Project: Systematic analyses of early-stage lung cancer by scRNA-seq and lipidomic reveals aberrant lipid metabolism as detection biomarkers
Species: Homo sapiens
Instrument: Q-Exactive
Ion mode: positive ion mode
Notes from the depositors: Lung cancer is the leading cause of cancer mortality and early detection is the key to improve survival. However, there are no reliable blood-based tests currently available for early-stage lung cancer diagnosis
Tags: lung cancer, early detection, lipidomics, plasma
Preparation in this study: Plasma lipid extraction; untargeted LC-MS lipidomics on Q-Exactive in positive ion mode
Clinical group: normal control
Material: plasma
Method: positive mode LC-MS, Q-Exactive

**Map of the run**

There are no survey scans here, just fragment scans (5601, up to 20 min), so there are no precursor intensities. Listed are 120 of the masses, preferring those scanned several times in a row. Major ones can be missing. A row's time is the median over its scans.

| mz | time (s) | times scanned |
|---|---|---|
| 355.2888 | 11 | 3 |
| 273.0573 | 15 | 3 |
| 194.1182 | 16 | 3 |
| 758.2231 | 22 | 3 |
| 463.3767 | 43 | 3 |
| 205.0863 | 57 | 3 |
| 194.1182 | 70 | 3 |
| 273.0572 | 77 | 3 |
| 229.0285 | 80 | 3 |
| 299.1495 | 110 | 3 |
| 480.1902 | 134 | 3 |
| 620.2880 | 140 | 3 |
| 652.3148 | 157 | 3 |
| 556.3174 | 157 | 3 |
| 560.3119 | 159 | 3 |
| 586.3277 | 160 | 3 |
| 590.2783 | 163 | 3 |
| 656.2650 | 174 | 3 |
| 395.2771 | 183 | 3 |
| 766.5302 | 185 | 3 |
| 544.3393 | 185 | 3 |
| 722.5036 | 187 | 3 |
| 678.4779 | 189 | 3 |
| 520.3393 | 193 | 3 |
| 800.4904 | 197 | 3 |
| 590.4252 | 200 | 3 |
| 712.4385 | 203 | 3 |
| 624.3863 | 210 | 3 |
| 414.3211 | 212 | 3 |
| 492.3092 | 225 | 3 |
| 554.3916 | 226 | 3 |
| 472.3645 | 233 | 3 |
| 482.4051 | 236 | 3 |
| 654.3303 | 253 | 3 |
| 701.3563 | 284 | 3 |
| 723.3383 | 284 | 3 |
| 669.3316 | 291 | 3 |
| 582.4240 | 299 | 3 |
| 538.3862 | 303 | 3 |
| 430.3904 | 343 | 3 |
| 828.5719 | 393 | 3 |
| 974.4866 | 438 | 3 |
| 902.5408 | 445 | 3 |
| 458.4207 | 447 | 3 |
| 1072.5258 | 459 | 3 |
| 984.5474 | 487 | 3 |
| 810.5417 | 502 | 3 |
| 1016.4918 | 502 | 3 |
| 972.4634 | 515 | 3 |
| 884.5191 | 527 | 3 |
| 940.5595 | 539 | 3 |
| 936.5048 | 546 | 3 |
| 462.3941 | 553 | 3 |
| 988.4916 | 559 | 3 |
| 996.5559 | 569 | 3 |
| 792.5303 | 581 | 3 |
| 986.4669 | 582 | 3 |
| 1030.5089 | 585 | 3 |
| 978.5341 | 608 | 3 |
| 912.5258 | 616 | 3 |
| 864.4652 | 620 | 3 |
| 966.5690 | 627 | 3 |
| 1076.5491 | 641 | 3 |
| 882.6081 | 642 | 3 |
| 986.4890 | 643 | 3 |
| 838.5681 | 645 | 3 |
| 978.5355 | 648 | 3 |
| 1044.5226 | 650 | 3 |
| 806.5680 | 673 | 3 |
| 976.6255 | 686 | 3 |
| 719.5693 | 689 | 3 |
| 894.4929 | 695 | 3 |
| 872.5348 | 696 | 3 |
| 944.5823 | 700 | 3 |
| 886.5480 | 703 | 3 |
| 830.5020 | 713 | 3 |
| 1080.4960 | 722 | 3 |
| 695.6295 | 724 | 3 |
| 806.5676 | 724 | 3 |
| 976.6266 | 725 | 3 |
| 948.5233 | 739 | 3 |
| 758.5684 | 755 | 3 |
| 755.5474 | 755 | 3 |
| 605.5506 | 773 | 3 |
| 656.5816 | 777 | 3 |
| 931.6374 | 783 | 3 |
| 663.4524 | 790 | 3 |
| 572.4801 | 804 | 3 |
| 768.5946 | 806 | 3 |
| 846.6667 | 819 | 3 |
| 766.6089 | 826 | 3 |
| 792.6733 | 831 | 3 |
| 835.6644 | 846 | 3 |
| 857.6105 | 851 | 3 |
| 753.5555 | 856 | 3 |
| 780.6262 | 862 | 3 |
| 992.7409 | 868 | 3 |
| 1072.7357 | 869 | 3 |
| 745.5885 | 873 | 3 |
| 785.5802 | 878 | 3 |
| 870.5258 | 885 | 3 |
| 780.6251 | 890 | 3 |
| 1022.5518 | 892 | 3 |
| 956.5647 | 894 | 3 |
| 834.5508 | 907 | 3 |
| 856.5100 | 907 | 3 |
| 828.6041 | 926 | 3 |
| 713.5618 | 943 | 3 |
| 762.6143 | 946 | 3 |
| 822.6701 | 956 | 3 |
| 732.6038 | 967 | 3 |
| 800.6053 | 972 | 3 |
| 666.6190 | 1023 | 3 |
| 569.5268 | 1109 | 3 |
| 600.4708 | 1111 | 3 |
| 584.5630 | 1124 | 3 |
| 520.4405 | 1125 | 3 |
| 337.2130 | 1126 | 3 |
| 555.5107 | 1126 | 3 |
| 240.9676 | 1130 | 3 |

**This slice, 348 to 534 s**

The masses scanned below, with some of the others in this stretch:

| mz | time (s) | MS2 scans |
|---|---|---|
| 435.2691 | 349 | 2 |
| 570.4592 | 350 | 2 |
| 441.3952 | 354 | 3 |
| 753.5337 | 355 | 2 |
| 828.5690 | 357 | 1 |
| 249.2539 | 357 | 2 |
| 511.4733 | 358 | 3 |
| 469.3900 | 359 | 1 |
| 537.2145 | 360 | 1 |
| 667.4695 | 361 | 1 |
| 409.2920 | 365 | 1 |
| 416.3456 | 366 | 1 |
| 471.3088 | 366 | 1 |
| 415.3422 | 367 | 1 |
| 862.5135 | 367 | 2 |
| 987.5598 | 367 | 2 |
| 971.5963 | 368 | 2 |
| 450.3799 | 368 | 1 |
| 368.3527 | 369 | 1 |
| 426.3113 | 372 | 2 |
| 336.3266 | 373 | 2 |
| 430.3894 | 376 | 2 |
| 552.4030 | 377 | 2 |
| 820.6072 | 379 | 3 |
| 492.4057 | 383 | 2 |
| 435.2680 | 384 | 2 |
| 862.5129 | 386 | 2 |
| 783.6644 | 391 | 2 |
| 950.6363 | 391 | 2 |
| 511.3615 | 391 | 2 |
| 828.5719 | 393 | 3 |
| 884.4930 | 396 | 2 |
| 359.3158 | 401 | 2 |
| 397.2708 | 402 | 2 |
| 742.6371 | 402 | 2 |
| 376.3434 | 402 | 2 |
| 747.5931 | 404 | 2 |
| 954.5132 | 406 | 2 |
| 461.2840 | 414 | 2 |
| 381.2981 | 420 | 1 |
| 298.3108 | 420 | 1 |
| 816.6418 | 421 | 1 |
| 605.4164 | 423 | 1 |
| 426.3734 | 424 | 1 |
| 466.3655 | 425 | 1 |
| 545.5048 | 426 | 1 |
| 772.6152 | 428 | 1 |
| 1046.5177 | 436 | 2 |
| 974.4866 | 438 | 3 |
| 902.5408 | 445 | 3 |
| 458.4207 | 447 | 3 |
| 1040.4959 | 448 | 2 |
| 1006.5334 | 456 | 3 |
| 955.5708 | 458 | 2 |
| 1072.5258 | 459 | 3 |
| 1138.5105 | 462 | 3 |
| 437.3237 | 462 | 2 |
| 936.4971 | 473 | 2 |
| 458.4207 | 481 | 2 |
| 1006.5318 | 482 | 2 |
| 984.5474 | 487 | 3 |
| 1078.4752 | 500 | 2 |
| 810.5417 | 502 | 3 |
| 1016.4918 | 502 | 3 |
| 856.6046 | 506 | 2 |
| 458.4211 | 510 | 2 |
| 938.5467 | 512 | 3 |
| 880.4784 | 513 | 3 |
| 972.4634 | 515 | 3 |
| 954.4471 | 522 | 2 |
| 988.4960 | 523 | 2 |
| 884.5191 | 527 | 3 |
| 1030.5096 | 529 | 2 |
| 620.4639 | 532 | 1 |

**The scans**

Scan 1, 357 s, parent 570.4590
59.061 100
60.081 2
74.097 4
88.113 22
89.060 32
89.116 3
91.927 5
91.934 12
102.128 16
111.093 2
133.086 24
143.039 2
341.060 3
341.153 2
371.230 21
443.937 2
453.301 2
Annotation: Low-mass fragments fit 102.128 C6H16N+, 89.060 C4H9O2+, 88.113 C5H14N+, 59.061 C2H7N2+. Commonly read as 89.060 (polyethylene glycol unit), though other structures fit.

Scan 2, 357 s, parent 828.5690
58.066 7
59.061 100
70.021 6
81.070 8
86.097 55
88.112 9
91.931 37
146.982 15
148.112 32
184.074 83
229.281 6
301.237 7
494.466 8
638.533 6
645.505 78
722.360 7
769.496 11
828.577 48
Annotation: Tentative composition C43H84NNaO10P+. This ion alone may not settle the call. (p = 0.79).
Assigned peaks: 58.066 = C3H8N+; 81.070 = C6H9+; 86.097 = C5H12N+; 88.112 = C5H14N+; 146.982 = C2H5NaO4P+; 148.112 = C10H14N+; 301.237 = C17H33O4+; 828.577 = precursor

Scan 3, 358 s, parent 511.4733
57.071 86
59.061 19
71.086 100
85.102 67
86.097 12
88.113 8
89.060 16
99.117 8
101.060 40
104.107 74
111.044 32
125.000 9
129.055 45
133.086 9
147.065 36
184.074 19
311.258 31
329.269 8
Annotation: Low-mass fragments fit 104.107 C5H14NO+, 99.117 C7H15+, 89.060 C4H9O2+, 88.113 C5H14N+, 86.097 C5H12N+, 85.102 C6H13+, 71.086 C5H11+, 59.061 C2H7N2+, 57.071 C4H9+. Commonly read as 104.107 (choline), 89.060 (polyethylene glycol unit), though other structures fit.

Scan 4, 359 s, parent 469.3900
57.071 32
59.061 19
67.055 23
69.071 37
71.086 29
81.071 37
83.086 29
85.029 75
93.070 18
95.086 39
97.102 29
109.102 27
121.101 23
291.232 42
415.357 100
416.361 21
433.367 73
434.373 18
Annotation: Tentative composition C28H53O5+. (p = 0.74).
Assigned peaks: 57.071 = C4H9+; 67.055 = C5H7+; 69.071 = C5H9+; 71.086 = C5H11+; 81.071 = C6H9+; 83.086 = C6H11+; 85.029 = C4H5O2+; 93.070 = C7H9+; 95.086 = C7H11+; 97.102 = C7H13+; 109.102 = C8H13+; 121.101 = C9H13+; 415.357 = C28H47O2+; 433.367 = C28H49O3+

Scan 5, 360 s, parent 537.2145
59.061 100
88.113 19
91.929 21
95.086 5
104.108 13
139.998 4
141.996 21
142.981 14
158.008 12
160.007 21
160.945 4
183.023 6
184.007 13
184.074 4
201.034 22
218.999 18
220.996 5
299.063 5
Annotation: Low-mass fragments fit 104.108 C5H14NO+, 88.113 C5H14N+, 59.061 C2H7N2+.

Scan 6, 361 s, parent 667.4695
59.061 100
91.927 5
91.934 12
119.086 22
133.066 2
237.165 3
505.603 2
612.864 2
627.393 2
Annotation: Tentative composition C40H63N2O6+. This ion alone may not settle the call. (p = 0.63).
Assigned peaks: 59.061 = C2H7N2+; 119.086 = C9H11+

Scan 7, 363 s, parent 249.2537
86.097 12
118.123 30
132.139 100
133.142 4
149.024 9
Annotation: Low-mass fragments fit 132.139 C7H18NO+, 118.123 C6H16NO+.

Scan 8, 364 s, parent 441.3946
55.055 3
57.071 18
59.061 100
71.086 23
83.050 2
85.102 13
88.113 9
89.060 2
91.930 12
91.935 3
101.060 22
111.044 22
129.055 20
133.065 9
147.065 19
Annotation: Likely formula C27H52O4 ([M+H]+, ion C27H53O4+). (p = 0.89). Class: Fatty Acyls.
Structure candidates for C27H52O4 [M+H]+, most likely first: CCCCCCCCCCCCCOC(=O)CCCCC(=O)OCCCCCCCC (in silico) 0.14; none of these 0.86
Assigned peaks: 57.071 = C4H9+; 71.086 = C5H11+; 85.102 = C6H13+; 101.060 = C5H9O2+; 111.044 = C6H7O2+; 129.055 = C6H9O3+; 133.065 = C9H9O+; 147.065 = C6H11O4+

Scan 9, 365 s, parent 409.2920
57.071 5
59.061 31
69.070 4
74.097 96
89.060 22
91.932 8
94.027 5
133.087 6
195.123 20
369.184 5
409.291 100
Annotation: Low-mass fragments fit 89.060 C4H9O2+, 74.097 C4H12N+, 59.061 C2H7N2+, 57.071 C4H9+. Commonly read as 89.060 (polyethylene glycol unit), though other structures fit.

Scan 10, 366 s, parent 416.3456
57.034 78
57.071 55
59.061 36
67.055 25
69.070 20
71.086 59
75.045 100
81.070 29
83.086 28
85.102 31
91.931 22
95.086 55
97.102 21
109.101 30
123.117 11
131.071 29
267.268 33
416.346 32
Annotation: Tentative composition C24H47O5+.

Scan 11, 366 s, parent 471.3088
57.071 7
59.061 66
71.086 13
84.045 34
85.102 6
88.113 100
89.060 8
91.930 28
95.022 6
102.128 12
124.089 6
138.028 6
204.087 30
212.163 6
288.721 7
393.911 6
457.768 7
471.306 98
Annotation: Tentative composition C24H48KO6+. This ion alone may not settle the call. Some main peaks are unassigned, so the spectrum may be mixed.

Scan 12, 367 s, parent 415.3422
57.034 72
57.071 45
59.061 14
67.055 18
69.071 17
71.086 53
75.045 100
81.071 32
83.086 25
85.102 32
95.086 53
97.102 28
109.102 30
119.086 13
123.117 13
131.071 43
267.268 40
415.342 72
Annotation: Likely formula C24H46O5 ([M+H]+, ion C24H47O5+). (p = 0.81). Class: Glycerolipids.
Structure candidates for C24H48O6 [M+H-H2O]+, most likely first: 3-(2,3-Dihydroxypropoxy)-2-hydroxypropyl stearate, CCCCCCCCCCCCCCCCCC(=O)OCC(O)COCC(O)CO 0.11; [2-(2,3-dihydroxypropoxy)-3-hydroxypropyl] octadecanoate, CCCCCCCCCCCCCCCCCC(=O)OCC(CO)OCC(O)CO 0.03; none of these 0.86
Assigned peaks: 57.034 = C3H5O+; 57.071 = C4H9+; 67.055 = C5H7+; 69.071 = C5H9+; 71.086 = C5H11+; 75.045 = C3H7O2+; 81.071 = C6H9+; 83.086 = C6H11+; 85.102 = C6H13+; 95.086 = C7H11+; 97.102 = C7H13+; 109.102 = C8H13+; 119.086 = C9H11+; 123.117 = C9H15+; 131.071 = C6H11O3+; 267.268 = C18H35O+; 415.342 = precursor

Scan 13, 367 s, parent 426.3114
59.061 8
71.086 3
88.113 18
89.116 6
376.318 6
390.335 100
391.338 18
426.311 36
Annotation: Losses from the precursor: HCl to 390.335. Low-mass fragments fit 88.113 C5H14N+, 59.061 C2H7N2+.

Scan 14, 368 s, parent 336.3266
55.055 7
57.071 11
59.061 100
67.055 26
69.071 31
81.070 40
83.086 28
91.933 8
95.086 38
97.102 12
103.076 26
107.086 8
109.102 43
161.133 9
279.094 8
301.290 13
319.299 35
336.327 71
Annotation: Ion formula C22H42NO+; adduct and structure open. This scan alone may not settle the call. (p = 0.97).
Assigned peaks: 55.055 = C4H7+; 57.071 = C4H9+; 67.055 = C5H7+; 69.071 = C5H9+; 81.070 = C6H9+; 83.086 = C6H11+; 95.086 = C7H11+; 97.102 = C7H13+; 107.086 = C8H11+; 109.102 = C8H13+; 161.133 = C12H17+; 301.290 = C22H37+; 319.299 = C22H39O+; 336.327 = precursor

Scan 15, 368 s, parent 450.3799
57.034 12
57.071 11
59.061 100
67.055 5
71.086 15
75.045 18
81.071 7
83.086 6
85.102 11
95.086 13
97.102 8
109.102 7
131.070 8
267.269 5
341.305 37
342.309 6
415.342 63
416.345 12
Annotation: Tentative composition C24H52NO6+. (p = 0.74).
Structure candidates for C24H48O6 [M+NH4]+, most likely first: 3-(2,3-Dihydroxypropoxy)-2-hydroxypropyl stearate, CCCCCCCCCCCCCCCCCC(=O)OCC(O)COCC(O)CO 0.33; CCCCCCCCCCCCCCCCCC(=O)OC(CO)COCC(O)CO 0.04; CC(C)CCCCCCCCCCCCCCC(=O)OCC(O)COCC(O)CO 0.03; none of these 0.60
Assigned peaks: 57.034 = C3H5O+; 57.071 = C4H9+; 67.055 = C5H7+; 71.086 = C5H11+; 75.045 = C3H7O2+; 81.071 = C6H9+; 83.086 = C6H11+; 85.102 = C6H13+; 95.086 = C7H11+; 97.102 = C7H13+; 109.102 = C8H13+; 131.070 = C6H11O3+; 341.305 = C21H41O3+; 415.342 = C24H47O5+

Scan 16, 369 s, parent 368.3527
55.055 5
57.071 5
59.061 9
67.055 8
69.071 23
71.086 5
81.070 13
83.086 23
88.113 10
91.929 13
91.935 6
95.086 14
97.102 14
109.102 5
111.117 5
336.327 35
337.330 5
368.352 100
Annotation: Likely formula C23H45NO2 ([M+H]+, ion C23H46NO2+). This scan alone may not settle the call. (p = 0.86).
Assigned peaks: 55.055 = C4H7+; 57.071 = C4H9+; 67.055 = C5H7+; 69.071 = C5H9+; 71.086 = C5H11+; 81.070 = C6H9+; 83.086 = C6H11+; 88.113 = C5H14N+; 95.086 = C7H11+; 97.102 = C7H13+; 109.102 = C8H13+; 111.117 = C8H15+; 336.327 = C22H42NO+; 368.352 = precursor

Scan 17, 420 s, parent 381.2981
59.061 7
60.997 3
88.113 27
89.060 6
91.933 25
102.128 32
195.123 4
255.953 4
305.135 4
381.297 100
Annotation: Tentative composition C21H42NaO4+. This ion alone may not settle the call.

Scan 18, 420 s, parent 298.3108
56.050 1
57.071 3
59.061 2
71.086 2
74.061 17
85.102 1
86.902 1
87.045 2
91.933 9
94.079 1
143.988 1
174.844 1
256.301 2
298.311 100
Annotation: Tentative composition C19H40NO+. (p = 0.79).
Structure candidates for C19H39NO [M+H]+, most likely first: N-hexadecylpropanamide, CCCCCCCCCCCCCCCCNC(=O)CC 0.12; none of these 0.88
Assigned peaks: 56.050 = C3H6N+; 57.071 = C4H9+; 71.086 = C5H11+; 74.061 = C3H8NO+; 85.102 = C6H13+; 256.301 = C17H38N+; 298.311 = precursor

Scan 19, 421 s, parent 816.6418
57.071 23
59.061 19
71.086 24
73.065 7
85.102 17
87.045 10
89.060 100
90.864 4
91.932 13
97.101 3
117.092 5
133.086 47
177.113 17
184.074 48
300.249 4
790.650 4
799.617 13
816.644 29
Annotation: Losses from the precursor: NH3 to 799.617. Low-mass fragments fit 89.060 C4H9O2+, 87.045 C4H7O2+, 85.102 C6H13+, 71.086 C5H11+, 59.061 C2H7N2+, 57.071 C4H9+. Commonly read as 89.060 (polyethylene glycol unit), though other structures fit.

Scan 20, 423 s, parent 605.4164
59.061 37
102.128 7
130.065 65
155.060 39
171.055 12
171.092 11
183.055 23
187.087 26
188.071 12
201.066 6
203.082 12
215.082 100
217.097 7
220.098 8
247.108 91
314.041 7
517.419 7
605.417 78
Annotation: Low-mass fragments fit 130.065 C9H8N+, 102.128 C6H16N+, 59.061 C2H7N2+. Commonly read as 130.065 (indole methylene), though other structures fit. Formula candidates: C34H57N2O7+ 0.19.

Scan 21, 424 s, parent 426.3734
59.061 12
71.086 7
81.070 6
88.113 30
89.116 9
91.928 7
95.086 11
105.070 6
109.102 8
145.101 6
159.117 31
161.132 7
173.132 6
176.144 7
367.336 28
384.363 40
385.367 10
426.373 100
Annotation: Losses from the precursor: C2H2O to 384.363. Formula candidates: C29H48NO+ 0.70. If right, neutral C29H47NO, [M+H]+. Under C29H48NO+: fragment formulas: 384.363 C27H46N+, 367.336 C27H43+, 176.144 C12H18N+, 173.132 C13H17+, 161.132 C12H17+, 159.117 C12H15+, 145.101 C11H13+, 109.102 C8H13+, 105.070 C8H9+, 95.086 C7H11+, 88.113 C5H14N+, 81.070 C6H9+, 71.086 C5H11+.

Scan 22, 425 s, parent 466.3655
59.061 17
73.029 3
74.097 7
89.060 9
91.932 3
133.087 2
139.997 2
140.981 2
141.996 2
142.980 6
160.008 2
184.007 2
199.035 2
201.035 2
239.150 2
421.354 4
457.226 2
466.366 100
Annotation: Low-mass fragments fit 133.087 C6H13O3+, 89.060 C4H9O2+, 74.097 C4H12N+, 73.029 C3H5O2+, 59.061 C2H7N2+. Commonly read as 89.060 (polyethylene glycol unit), though other structures fit.

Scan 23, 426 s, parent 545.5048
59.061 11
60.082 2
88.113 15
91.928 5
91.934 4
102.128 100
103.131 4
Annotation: Formula candidates: C35H65N2O2+ 0.55. If right, neutral C35H64N2O2, [M+H]+. Under C35H65N2O2+: fragment formulas: 102.128 C6H16N+, 88.113 C5H14N+, 59.061 C2H7N2+.

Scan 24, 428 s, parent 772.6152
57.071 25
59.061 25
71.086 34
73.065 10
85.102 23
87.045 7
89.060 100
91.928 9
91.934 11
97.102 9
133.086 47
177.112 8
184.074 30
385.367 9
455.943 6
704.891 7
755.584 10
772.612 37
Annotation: Tentatively CCCCCCCCCCCCCCCCCCOCCOCCOCCOCCOCCOCCOCCOCCOCCOCCOCCO or a related isomer (C40H82O12, [M+NH4]+). (p = 0.51).
Assigned peaks: 57.071 = C4H9+; 71.086 = C5H11+; 73.065 = C4H9O+; 85.102 = C6H13+; 87.045 = C4H7O2+; 89.060 = C4H9O2+; 97.102 = C7H13+; 133.086 = C6H13O3+; 177.112 = C8H17O4+; 385.367 = C24H49O3+; 772.612 = precursor

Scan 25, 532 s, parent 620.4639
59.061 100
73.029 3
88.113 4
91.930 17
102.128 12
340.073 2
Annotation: Low-mass fragments fit 102.128 C6H16N+, 59.061 C2H7N2+.

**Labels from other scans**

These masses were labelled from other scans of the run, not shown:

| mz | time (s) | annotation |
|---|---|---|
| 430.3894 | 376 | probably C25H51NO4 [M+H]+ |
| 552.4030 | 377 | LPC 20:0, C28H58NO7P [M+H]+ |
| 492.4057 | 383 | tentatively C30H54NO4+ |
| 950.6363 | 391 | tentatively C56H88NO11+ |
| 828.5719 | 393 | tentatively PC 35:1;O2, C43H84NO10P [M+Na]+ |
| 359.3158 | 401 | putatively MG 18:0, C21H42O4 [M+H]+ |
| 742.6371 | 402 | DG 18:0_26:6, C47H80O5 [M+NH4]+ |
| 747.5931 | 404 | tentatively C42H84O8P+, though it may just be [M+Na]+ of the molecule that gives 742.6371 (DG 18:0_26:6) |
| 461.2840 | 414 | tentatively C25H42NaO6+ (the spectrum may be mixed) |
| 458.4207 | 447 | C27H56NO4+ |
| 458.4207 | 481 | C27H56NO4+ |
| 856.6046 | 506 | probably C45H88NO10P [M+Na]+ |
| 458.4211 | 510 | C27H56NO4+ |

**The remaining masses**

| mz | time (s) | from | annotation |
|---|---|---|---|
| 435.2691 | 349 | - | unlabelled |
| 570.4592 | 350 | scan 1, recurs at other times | unlabelled (perhaps background, or a peak's tail) |
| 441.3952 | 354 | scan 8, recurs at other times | probably C27H52O4 [M+H]+ (perhaps background, or a peak's tail) |
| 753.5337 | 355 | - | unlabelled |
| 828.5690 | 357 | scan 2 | tentatively C43H84NNaO10P+ |
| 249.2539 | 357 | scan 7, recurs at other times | unlabelled (perhaps background, or a peak's tail) |
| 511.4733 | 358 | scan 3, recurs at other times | unlabelled (perhaps background, or a peak's tail) |
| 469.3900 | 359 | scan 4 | tentatively C28H53O5+ |
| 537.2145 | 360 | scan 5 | unlabelled |
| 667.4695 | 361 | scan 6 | tentatively C40H63N2O6+ |
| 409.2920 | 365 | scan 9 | unlabelled |
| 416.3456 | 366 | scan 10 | perhaps an isotope peak of C24H47O5+ |
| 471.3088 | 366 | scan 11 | tentatively C24H48KO6+ (the spectrum may be mixed) |
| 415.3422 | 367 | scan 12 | probably C24H46O5 [M+H]+ |
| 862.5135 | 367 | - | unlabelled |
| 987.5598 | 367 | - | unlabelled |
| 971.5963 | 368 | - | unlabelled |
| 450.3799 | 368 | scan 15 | tentatively C24H52NO6+ |
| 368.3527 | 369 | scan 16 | probably C23H45NO2 [M+H]+ |
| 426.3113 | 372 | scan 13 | unlabelled |
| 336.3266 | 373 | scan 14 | probably C22H42NO+ |
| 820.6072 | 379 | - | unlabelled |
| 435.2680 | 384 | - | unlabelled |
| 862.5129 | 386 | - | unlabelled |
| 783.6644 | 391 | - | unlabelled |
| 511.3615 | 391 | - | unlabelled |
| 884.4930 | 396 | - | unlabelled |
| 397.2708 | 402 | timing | probably [M+K]+ of the molecule that gives 359.3158 (putatively MG 18:0) |
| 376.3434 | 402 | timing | probably [M+NH4]+ of the molecule that gives 359.3158 (putatively MG 18:0) |
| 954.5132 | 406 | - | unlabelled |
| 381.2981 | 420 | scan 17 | tentatively C21H42NaO4+ |
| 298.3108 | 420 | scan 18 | tentatively C19H40NO+ |
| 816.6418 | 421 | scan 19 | unlabelled |
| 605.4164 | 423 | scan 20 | unlabelled |
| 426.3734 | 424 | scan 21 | unlabelled |
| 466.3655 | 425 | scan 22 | unlabelled |
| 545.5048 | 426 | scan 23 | unlabelled |
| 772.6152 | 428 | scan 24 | tentatively CCCCCCCCCCCCCCCCCCOCCOCCOCCOCCOCCOCCOCCOCCOCCOCCOCCO or an isomer, C40H82O12 [M+NH4]+, usually a lab contaminant |
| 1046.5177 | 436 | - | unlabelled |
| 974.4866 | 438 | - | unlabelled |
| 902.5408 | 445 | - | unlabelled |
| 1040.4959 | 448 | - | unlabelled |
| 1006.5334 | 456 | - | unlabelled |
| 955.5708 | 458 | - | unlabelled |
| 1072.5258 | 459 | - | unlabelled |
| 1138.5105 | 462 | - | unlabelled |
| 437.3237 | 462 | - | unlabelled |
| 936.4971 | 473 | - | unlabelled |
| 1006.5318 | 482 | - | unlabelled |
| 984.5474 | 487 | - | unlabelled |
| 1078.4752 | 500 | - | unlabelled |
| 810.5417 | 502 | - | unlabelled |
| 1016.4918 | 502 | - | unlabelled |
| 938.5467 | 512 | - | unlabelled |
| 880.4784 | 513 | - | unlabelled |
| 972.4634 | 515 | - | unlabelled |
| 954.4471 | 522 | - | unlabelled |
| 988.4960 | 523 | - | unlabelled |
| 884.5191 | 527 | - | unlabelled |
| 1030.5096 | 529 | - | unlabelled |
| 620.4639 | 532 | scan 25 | unlabelled |

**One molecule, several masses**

- At 401 s, 3 masses probably come from one molecule, putatively MG 18:0 (C21H42O4): 359.3158 [M+H]+, 376.3434 [M+NH4]+ and 397.2708 [M+K]+.